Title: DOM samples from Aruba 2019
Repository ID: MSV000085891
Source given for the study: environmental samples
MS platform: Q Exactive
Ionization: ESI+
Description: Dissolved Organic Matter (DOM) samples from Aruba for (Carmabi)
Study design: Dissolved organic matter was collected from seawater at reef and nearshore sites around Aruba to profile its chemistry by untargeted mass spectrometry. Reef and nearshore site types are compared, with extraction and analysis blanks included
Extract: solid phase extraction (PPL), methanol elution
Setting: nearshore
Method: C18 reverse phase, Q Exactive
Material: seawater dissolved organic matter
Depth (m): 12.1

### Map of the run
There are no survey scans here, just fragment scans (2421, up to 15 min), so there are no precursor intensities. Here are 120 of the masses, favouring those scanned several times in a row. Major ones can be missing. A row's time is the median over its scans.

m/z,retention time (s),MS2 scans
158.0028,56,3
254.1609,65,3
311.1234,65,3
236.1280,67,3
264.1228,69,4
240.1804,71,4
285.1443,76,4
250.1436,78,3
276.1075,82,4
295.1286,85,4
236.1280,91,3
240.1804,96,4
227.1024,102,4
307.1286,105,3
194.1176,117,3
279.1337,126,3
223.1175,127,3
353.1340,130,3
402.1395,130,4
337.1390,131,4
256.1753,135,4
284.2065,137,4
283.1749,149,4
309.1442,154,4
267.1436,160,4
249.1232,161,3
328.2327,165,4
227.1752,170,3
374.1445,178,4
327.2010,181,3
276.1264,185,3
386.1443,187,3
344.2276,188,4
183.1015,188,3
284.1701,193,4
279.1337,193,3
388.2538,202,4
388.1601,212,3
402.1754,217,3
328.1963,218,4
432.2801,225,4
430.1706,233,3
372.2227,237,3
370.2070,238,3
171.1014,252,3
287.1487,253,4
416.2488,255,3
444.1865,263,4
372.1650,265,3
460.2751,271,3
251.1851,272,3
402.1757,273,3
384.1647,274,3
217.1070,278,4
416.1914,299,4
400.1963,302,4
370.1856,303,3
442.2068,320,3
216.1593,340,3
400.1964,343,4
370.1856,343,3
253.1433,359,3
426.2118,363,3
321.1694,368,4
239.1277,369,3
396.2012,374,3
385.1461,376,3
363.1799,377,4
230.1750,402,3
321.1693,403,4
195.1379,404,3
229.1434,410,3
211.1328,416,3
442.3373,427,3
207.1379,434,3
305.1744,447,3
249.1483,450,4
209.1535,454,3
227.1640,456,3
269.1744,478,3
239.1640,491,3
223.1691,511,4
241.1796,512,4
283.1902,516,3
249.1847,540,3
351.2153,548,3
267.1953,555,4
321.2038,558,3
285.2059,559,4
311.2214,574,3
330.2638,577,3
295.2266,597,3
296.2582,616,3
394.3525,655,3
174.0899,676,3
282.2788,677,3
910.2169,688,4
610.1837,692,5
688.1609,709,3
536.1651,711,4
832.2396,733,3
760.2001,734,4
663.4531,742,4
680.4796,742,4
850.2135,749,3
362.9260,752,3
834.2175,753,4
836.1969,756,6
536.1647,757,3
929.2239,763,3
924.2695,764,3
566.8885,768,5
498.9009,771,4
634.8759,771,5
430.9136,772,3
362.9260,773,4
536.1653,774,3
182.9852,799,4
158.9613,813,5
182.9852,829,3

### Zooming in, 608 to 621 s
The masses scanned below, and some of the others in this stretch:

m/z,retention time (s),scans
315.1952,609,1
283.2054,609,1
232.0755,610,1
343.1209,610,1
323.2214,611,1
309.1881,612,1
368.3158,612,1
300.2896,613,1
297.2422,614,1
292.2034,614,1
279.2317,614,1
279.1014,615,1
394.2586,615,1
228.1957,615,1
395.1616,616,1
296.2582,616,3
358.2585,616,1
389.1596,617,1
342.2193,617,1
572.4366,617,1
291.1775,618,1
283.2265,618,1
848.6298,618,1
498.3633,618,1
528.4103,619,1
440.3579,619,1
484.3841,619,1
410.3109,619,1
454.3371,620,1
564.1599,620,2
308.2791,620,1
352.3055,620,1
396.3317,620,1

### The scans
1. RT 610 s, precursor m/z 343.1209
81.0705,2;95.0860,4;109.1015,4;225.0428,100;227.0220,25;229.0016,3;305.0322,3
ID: Likely siloxane background ion. Confidence 0.95.

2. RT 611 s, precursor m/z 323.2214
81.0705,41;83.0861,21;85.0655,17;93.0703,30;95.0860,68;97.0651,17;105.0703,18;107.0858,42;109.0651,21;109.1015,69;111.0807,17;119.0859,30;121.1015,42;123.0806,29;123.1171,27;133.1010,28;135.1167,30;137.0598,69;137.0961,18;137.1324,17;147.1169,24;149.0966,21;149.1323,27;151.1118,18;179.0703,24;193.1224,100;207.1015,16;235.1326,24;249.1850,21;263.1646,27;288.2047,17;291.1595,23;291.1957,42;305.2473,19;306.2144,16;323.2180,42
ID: Composition C19H31O4+; not identified further. Confidence 1.00.
Annotated peaks:
291.1957 C18H27O3+ (CH4O lost)
263.1646 C16H23O3+ (C3H8O lost)
249.1850 C16H25O2+ (C3H6O2 lost)
235.1326 C14H19O3+ (C5H12O lost)
207.1015 C12H15O3+
193.1224 C12H17O2+
179.0703 C10H11O3+
151.1118 C10H15O+
149.1323 C11H17+
149.0966 C10H13O+
147.1169 C11H15+
137.1324 C10H17+
137.0961 C9H13O+
137.0598 C8H9O2+
135.1167 C10H15+
133.1010 C10H13+
123.1171 C9H15+
123.0806 C8H11O+
121.1015 C9H13+
119.0859 C9H11+
111.0807 C7H11O+
109.1015 C8H13+
109.0651 C7H9O+
107.0858 C8H11+
105.0703 C8H9+
97.0651 C6H9O+
95.0860 C7H11+
93.0703 C7H9+
85.0655 C5H9O+
83.0861 C6H11+
81.0705 C6H9+

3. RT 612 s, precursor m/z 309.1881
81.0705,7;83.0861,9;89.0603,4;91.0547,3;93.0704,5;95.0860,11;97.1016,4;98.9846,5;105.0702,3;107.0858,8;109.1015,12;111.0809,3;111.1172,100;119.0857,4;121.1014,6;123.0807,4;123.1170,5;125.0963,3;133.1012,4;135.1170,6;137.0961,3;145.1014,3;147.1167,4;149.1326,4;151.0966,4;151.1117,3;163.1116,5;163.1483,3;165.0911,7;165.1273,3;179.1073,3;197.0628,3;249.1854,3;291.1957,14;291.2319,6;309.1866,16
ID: Ion formula probably C18H29O2S+. This ion alone may not settle the call. Confidence 0.82.
Annotated peaks:
309.1866 precursor
165.0911 C10H13O2+
163.1116 C11H15O+
147.1167 C11H15+
135.1170 C10H15+
123.1170 C9H15+
121.1014 C9H13+
111.1172 C8H15+
109.1015 C8H13+
107.0858 C8H11+
95.0860 C7H11+
93.0704 C7H9+
83.0861 C6H11+
81.0705 C6H9+

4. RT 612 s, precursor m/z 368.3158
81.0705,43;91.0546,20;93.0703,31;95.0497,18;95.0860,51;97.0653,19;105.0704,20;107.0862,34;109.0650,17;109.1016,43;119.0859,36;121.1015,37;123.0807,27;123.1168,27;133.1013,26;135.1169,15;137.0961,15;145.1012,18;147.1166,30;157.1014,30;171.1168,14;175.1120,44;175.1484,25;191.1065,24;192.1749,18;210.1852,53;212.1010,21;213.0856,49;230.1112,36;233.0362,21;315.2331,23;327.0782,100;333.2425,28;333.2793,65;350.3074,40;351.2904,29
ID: Composition C22H42NO3+; not identified further. Confidence 0.97.
Annotated peaks:
351.2904 C22H39O3+ (NH3 lost)
333.2793 C22H37O2+ (H2O + NH3 lost)
210.1852 C13H24NO+
192.1749 C13H22N+
191.1065 C12H15O2+
175.1484 C13H19+
175.1120 C12H15O+
171.1168 C13H15+
157.1014 C12H13+
147.1166 C11H15+
145.1012 C11H13+
137.0961 C9H13O+
135.1169 C10H15+
133.1013 C10H13+
123.1168 C9H15+
123.0807 C8H11O+
121.1015 C9H13+
119.0859 C9H11+
109.1016 C8H13+
109.0650 C7H9O+
107.0862 C8H11+
105.0704 C8H9+
97.0653 C6H9O+
95.0860 C7H11+
95.0497 C6H7O+
93.0703 C7H9+
91.0546 C7H7+
81.0705 C6H9+

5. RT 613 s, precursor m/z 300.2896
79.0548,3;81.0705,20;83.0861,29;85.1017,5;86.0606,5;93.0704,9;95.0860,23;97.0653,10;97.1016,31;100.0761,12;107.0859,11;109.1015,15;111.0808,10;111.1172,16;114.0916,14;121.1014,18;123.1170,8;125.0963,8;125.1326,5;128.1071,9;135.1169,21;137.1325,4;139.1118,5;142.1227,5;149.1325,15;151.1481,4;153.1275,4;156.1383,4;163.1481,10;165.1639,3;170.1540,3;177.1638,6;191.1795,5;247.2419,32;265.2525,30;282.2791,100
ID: Composition C18H38NO2+; not identified further. Confidence 1.00.
Annotated peaks:
282.2791 C18H36NO+ (H2O lost)
265.2525 C18H33O+ (H2O + NH3 lost)
247.2419 C18H31+ (2 H2O + NH3 lost)
163.1481 C12H19+
151.1481 C11H19+
149.1325 C11H17+
142.1227 C8H16NO+
139.1118 C9H15O+
135.1169 C10H15+
128.1071 C7H14NO+
125.1326 C9H17+
125.0963 C8H13O+
123.1170 C9H15+
121.1014 C9H13+
114.0916 C6H12NO+
111.1172 C8H15+
111.0808 C7H11O+
109.1015 C8H13+
107.0859 C8H11+
100.0761 C5H10NO+
97.1016 C7H13+
97.0653 C6H9O+
95.0860 C7H11+
93.0704 C7H9+
86.0606 C4H8NO+
85.1017 C6H13+
83.0861 C6H11+
81.0705 C6H9+

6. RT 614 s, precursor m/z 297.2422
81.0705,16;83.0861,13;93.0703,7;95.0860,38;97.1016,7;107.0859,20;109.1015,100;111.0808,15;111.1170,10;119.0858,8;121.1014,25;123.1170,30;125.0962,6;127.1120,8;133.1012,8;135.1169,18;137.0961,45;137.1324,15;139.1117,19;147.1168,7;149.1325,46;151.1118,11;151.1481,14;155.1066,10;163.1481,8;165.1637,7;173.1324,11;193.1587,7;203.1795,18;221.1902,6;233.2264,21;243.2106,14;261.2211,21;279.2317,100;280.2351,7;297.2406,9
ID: C18H33O3+; most likely C18H32O3 as [M+H]+. No structure assigned. Confidence 0.76.
Annotated peaks:
297.2406 precursor
279.2317 C18H31O2+ (H2O lost)
261.2211 C18H29O+ (2 H2O lost)
243.2106 C18H27+ (3 H2O lost)
233.2264 C17H29+ (CH2O2 + H2O lost)
221.1902 C15H25O+ (C3H8O2 lost)
203.1795 C15H23+
193.1587 C13H21O+
165.1637 C12H21+
163.1481 C12H19+
155.1066 C9H15O2+
151.1481 C11H19+
151.1118 C10H15O+
149.1325 C11H17+
147.1168 C11H15+
139.1117 C9H15O+
137.1324 C10H17+
137.0961 C9H13O+
135.1169 C10H15+
133.1012 C10H13+
127.1120 C8H15O+
125.0962 C8H13O+
123.1170 C9H15+
121.1014 C9H13+
119.0858 C9H11+
111.1170 C8H15+
111.0808 C7H11O+
109.1015 C8H13+
107.0859 C8H11+
97.1016 C7H13+
95.0860 C7H11+
93.0703 C7H9+
83.0861 C6H11+
81.0705 C6H9+

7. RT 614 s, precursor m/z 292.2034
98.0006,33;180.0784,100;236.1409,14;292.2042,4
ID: C14H31NO3P+; most likely C14H30NO3P as [M+H]+. No structure assigned. Confidence 0.88. Likely class: Organic phosphoric acids and derivatives.
Annotated peaks:
292.2042 precursor
236.1409 C10H23NO3P+ (C4H8 lost)
180.0784 C6H15NO3P+
Structure candidates for C14H30NO3P [M+H]+, most likely first:
0.10 N-[bis[(2-methylpropan-2-yl)oxy]phosphoryl]cyclohexanamine, CC(C)(C)OP(=O)(NC1CCCCC1)OC(C)(C)C
0.07 N-dibutoxyphosphorylcyclohexanamine, CCCCOP(=O)(NC1CCCCC1)OCCCC
0.83 other

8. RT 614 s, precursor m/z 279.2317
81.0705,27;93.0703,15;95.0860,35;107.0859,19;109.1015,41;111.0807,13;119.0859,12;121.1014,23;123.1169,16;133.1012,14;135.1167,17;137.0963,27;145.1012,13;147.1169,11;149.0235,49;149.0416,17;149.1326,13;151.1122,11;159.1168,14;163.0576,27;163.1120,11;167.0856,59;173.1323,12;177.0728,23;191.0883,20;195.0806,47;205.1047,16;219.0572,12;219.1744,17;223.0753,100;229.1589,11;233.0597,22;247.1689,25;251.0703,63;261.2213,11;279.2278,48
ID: Elutes with scan 6, and the two masses fit one molecule, C18H32O3, as [M+H]+ there and [M+H-H2O]+ here. The ion is then C18H31O2+.

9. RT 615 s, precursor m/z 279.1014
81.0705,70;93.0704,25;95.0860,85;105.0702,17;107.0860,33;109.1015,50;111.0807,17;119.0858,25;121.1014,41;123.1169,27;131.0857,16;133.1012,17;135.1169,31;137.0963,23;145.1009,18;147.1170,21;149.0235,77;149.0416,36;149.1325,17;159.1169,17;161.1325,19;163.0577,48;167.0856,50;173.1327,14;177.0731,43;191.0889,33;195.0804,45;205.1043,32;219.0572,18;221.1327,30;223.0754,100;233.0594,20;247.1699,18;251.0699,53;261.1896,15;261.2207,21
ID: Ion formula probably C18H15O3+.

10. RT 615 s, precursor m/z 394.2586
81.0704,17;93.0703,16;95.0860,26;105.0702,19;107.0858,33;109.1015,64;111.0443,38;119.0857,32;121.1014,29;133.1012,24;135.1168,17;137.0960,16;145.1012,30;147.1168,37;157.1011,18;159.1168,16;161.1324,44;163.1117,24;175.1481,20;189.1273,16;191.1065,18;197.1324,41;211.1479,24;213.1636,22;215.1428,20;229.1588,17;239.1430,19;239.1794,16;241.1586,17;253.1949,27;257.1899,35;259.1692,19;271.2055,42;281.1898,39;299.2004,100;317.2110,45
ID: Composition C22H36NO5+; not identified further. Confidence 1.00.
Annotated peaks:
317.2110 C20H29O3+ (C2H7NO2 lost)
299.2004 C20H27O2+
281.1898 C20H25O+
271.2055 C19H27O+
259.1692 C17H23O2+
257.1899 C18H25O+
253.1949 C19H25+
229.1588 C16H21O+
215.1428 C15H19O+
213.1636 C16H21+
211.1479 C16H19+
197.1324 C15H17+
191.1065 C12H15O2+
189.1273 C13H17O+
175.1481 C13H19+
163.1117 C11H15O+
161.1324 C12H17+
159.1168 C12H15+
157.1011 C12H13+
147.1168 C11H15+
145.1012 C11H13+
137.0960 C9H13O+
135.1168 C10H15+
133.1012 C10H13+
121.1014 C9H13+
119.0857 C9H11+
111.0443 C6H7O2+
109.1015 C8H13+
107.0858 C8H11+
105.0702 C8H9+
95.0860 C7H11+
93.0703 C7H9+
81.0704 C6H9+

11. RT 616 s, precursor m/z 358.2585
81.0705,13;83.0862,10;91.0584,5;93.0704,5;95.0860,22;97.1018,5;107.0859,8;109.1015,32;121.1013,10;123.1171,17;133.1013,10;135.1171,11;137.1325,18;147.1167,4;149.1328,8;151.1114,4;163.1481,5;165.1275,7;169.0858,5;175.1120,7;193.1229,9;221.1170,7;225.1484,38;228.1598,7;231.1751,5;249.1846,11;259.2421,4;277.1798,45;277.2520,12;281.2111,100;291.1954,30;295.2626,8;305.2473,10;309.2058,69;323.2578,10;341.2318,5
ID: Composition C19H36NO5+; not identified further. Confidence 1.00.
Annotated peaks:
341.2318 C19H33O5+ (NH3 lost)
309.2058 C18H29O4+
291.1954 C18H27O3+
281.2111 C17H29O3+ (C2H7NO2 lost)
277.1798 C17H25O3+
249.1846 C16H25O2+
231.1751 C16H23O+
228.1598 C12H22NO3+
225.1484 C13H21O3+
193.1229 C12H17O2+
175.1120 C12H15O+
169.0858 C9H13O3+
165.1275 C11H17O+
163.1481 C12H19+
151.1114 C10H15O+
149.1328 C11H17+
147.1167 C11H15+
137.1325 C10H17+
135.1171 C10H15+
133.1013 C10H13+
123.1171 C9H15+
121.1013 C9H13+
109.1015 C8H13+
107.0859 C8H11+
97.1018 C7H13+
95.0860 C7H11+
93.0704 C7H9+
83.0862 C6H11+
81.0705 C6H9+

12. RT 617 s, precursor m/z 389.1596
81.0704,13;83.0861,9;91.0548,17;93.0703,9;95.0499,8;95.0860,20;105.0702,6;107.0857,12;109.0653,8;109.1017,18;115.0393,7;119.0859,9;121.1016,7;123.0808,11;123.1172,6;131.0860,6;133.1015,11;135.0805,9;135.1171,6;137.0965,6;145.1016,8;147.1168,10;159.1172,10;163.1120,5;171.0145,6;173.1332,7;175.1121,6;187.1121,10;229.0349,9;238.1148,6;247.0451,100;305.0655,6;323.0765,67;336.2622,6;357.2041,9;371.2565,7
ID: By mass alone: 173.1332 C13H17+, 163.1120 C11H15O+, 159.1172 C12H15+, 147.1168 C11H15+, 145.1016 C11H13+, 137.0965 C9H13O+, 135.1171 C10H15+, 135.0805 C9H11O+, 133.1015 C10H13+, 131.0860 C10H11+, 123.1172 C9H15+, 123.0808 C8H11O+, 121.1016 C9H13+, 119.0859 C9H11+, 115.0393 C5H7O3+, 109.1017 C8H13+, 109.0653 C7H9O+, 107.0857 C8H11+, 105.0702 C8H9+, 95.0860 C7H11+, 93.0703 C7H9+, 91.0548 C7H7+, 83.0861 C6H11+, 81.0704 C6H9+. Possible markers: 91.0548 (benzyl or tropylium).

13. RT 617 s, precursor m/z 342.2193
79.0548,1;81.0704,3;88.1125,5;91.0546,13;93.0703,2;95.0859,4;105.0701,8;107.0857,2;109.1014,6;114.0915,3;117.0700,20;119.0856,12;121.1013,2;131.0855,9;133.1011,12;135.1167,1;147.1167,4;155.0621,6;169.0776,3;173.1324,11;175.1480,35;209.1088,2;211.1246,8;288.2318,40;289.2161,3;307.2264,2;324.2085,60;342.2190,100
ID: C19H33ClNO2+; most likely C19H32ClNO2 as [M+H]+. No structure assigned. Confidence 0.81.
Annotated peaks:
342.2190 precursor
324.2085 C19H31ClNO+ (H2O lost)
288.2318 C19H30NO+
211.1246 C13H20Cl+
175.1480 C13H19+
173.1324 C13H17+
169.0776 C10H14Cl+
155.0621 C9H12Cl+
147.1167 C11H15+
133.1011 C10H13+
131.0855 C10H11+
119.0856 C9H11+
117.0700 C9H9+
114.0915 C6H12NO+
109.1014 C8H13+
105.0701 C8H9+
95.0859 C7H11+
93.0703 C7H9+
91.0546 C7H7+
88.1125 C5H14N+
81.0704 C6H9+

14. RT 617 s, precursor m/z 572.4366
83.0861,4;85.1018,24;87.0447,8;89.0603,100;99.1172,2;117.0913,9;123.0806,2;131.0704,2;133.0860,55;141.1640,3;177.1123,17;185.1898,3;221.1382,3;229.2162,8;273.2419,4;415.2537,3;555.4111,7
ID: Tentatively CCCCCCCCCCOCCOCCOCCOCCOCCOCCOCCOCCOCCO or a related isomer (C28H58O10, [M+NH4]+). Confidence 0.52. Likely class: Organooxygen compounds.
Annotated peaks:
555.4111 C28H59O10+ (NH3 lost)
273.2419 C16H33O3+
229.2162 C14H29O2+
177.1123 C8H17O4+
133.0860 C6H13O3+
117.0913 C6H13O2+
89.0603 C4H9O2+
87.0447 C4H7O2+
85.1018 C6H13+

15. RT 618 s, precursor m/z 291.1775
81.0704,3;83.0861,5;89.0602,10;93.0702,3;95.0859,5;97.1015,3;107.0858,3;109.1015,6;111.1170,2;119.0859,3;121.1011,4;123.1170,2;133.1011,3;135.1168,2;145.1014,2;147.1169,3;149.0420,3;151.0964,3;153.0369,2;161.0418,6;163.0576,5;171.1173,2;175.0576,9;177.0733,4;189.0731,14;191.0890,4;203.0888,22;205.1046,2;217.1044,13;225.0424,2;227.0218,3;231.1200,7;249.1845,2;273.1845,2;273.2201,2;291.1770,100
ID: Ion formula probably C18H27OS+. This scan alone may not settle the call. Confidence 0.88.
Annotated peaks:
291.1770 precursor
231.1200 C15H19S+ (C3H8O lost)
217.1044 C14H17S+ (C4H10O lost)
205.1046 C13H17S+ (C5H10O lost)
203.0888 C13H15S+ (C5H12O lost)
191.0890 C12H15S+
189.0731 C12H13S+
177.0733 C11H13S+
175.0576 C11H11S+
171.1173 C13H15+
163.0576 C10H11S+
161.0418 C10H9S+
153.0369 C8H9OS+
149.0420 C9H9S+
147.1169 C11H15+
145.1014 C11H13+
135.1168 C10H15+
133.1011 C10H13+
123.1170 C9H15+
121.1011 C9H13+
119.0859 C9H11+
111.1170 C8H15+
109.1015 C8H13+
107.0858 C8H11+
97.1015 C7H13+
95.0859 C7H11+
93.0702 C7H9+
83.0861 C6H11+
81.0704 C6H9+

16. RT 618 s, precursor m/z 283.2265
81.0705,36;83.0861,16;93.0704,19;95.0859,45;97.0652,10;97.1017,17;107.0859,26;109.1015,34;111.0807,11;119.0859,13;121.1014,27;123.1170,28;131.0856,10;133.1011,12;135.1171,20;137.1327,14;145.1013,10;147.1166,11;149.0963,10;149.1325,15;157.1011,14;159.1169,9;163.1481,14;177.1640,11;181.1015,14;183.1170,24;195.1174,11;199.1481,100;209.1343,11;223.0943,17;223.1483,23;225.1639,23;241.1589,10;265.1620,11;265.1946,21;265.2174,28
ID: Ion formula probably C17H31O3+. Confidence 0.86.
Annotated peaks:
265.2174 C17H29O2+ (H2O lost)
199.1481 C15H19+
177.1640 C13H21+
163.1481 C12H19+
149.1325 C11H17+
149.0963 C10H13O+
147.1166 C11H15+
145.1013 C11H13+
137.1327 C10H17+
135.1171 C10H15+
133.1011 C10H13+
131.0856 C10H11+
123.1170 C9H15+
121.1014 C9H13+
119.0859 C9H11+
111.0807 C7H11O+
109.1015 C8H13+
107.0859 C8H11+
97.1017 C7H13+
97.0652 C6H9O+
95.0859 C7H11+
93.0704 C7H9+
83.0861 C6H11+
81.0705 C6H9+

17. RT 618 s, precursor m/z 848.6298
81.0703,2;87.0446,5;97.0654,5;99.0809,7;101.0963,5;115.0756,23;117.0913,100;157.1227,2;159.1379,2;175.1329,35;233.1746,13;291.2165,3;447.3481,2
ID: [M+NH4]+ of C42H86O15, probably CC(O)COC(C)COC(C)COC(C)COC(C)COC(C)COC(C)COC(C)COC(C)COC(C)COC(C)COC(C)COC(C)COC(C)CO. Confidence 0.78. Likely class: Organooxygen compounds.
Annotated peaks:
233.1746 C12H25O4+
175.1329 C9H19O3+
117.0913 C6H13O2+
115.0756 C6H11O2+
101.0963 C6H13O+
99.0809 C6H11O+
97.0654 C6H9O+
87.0446 C4H7O2+
Structure candidates for C42H86O15 [M+NH4]+, most likely first:
0.78 CC(O)COC(C)COC(C)COC(C)COC(C)COC(C)COC(C)COC(C)COC(C)COC(C)COC(C)COC(C)COC(C)COC(C)CO
0.22 other

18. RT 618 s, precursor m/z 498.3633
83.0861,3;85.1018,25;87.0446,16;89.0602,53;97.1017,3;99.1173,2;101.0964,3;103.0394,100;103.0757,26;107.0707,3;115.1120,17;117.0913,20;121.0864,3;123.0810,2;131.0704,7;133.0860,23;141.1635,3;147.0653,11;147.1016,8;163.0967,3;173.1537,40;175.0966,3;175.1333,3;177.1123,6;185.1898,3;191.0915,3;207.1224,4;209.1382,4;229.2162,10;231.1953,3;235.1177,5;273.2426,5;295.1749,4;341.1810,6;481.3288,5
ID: Tentatively CCCCCCCCCCOCCOCCOCCOCCOCCOCCOCC(=O)O or a related isomer (C24H48O9, [M+NH4]+). Confidence 0.64.
Annotated peaks:
341.1810 C14H29O9+
273.2426 C16H33O3+
235.1177 C10H19O6+
229.2162 C14H29O2+
207.1224 C9H19O5+
177.1123 C8H17O4+
173.1537 C10H21O2+
147.1016 C7H15O3+
147.0653 C6H11O4+
133.0860 C6H13O3+
131.0704 C6H11O3+
117.0913 C6H13O2+
115.1120 C7H15O+
103.0757 C5H11O2+
103.0394 C4H7O3+
89.0602 C4H9O2+
87.0446 C4H7O2+
85.1018 C6H13+

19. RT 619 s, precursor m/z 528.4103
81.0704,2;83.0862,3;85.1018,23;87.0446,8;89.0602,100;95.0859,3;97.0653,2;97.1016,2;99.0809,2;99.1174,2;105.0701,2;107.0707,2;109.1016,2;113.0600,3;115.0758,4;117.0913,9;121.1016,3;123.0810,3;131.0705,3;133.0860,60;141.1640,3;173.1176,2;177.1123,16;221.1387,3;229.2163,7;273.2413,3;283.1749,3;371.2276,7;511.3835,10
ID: C26H58NO9+; most likely C26H54O9 as [M+NH4]+. No structure assigned. Confidence 0.99. Likely class: Organooxygen compounds.
Annotated peaks:
511.3835 C26H55O9+ (NH3 lost)
371.2276 C16H35O9+
229.2163 C14H29O2+
177.1123 C8H17O4+
133.0860 C6H13O3+
117.0913 C6H13O2+
115.0758 C6H11O2+
89.0602 C4H9O2+
87.0446 C4H7O2+
85.1018 C6H13+
Structure candidates for C26H54O9 [M+NH4]+, most likely first:
0.46 CCCCCCCCCCOCCOCCOCCOCCOCCOCCOCCOCCO
0.05 CC(C)CCCCCCCOCCOCCOCCOCCOCCOCCOCCOCCO
0.49 other

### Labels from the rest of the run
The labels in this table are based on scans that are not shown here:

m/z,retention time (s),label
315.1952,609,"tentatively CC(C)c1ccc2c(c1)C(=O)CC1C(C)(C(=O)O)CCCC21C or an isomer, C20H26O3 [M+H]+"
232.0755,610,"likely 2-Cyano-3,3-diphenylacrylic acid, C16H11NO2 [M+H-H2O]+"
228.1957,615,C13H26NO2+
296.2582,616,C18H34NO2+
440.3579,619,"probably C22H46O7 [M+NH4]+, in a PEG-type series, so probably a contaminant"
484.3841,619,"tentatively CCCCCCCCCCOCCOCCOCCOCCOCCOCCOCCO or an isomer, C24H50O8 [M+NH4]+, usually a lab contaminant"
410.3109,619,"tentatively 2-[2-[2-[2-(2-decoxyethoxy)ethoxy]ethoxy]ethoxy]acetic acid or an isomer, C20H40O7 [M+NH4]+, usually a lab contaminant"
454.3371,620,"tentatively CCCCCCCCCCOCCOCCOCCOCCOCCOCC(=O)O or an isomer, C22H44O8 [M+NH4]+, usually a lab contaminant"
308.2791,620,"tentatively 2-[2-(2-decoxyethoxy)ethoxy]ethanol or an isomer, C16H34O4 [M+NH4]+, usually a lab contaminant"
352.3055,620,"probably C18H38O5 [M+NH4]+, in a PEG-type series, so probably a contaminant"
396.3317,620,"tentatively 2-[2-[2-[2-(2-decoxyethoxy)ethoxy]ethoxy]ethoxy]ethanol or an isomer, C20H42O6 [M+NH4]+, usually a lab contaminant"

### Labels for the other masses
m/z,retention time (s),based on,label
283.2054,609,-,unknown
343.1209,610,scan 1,probably a siloxane background ion
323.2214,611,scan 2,C19H31O4+
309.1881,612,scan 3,tentatively C18H29O2S+
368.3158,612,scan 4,C22H42NO3+
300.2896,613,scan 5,C18H38NO2+
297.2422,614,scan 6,probably C18H32O3 [M+H]+
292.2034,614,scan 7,probably C14H30NO3P [M+H]+
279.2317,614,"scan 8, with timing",probably [M+H-H2O]+ of the molecule that gives 297.2422 (C18H32O3)
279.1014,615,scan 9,tentatively C18H15O3+
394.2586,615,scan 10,C22H36NO5+
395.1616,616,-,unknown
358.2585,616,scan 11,C19H36NO5+
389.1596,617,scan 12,unknown
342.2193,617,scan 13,probably C19H32ClNO2 [M+H]+
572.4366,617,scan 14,"tentatively CCCCCCCCCCOCCOCCOCCOCCOCCOCCOCCOCCOCCO or an isomer, C28H58O10 [M+NH4]+, usually a lab contaminant"
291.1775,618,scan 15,tentatively C18H27OS+
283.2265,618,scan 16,tentatively C17H31O3+
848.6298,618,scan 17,"likely CC(O)COC(C)COC(C)COC(C)COC(C)COC(C)COC(C)COC(C)COC(C)COC(C)COC(C)COC(C)COC(C)COC(C)CO, C42H86O15 [M+NH4]+, usually a lab contaminant"
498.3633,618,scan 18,"tentatively CCCCCCCCCCOCCOCCOCCOCCOCCOCCOCC(=O)O or an isomer, C24H48O9 [M+NH4]+, usually a lab contaminant"
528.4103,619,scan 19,"probably C26H54O9 [M+NH4]+, in a PEG-type series, so probably a contaminant"
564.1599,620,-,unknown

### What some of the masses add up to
- At 614 s, 2 masses probably come from one molecule, C18H32O3: 297.2422 [M+H]+ and 279.2317 [M+H-H2O]+.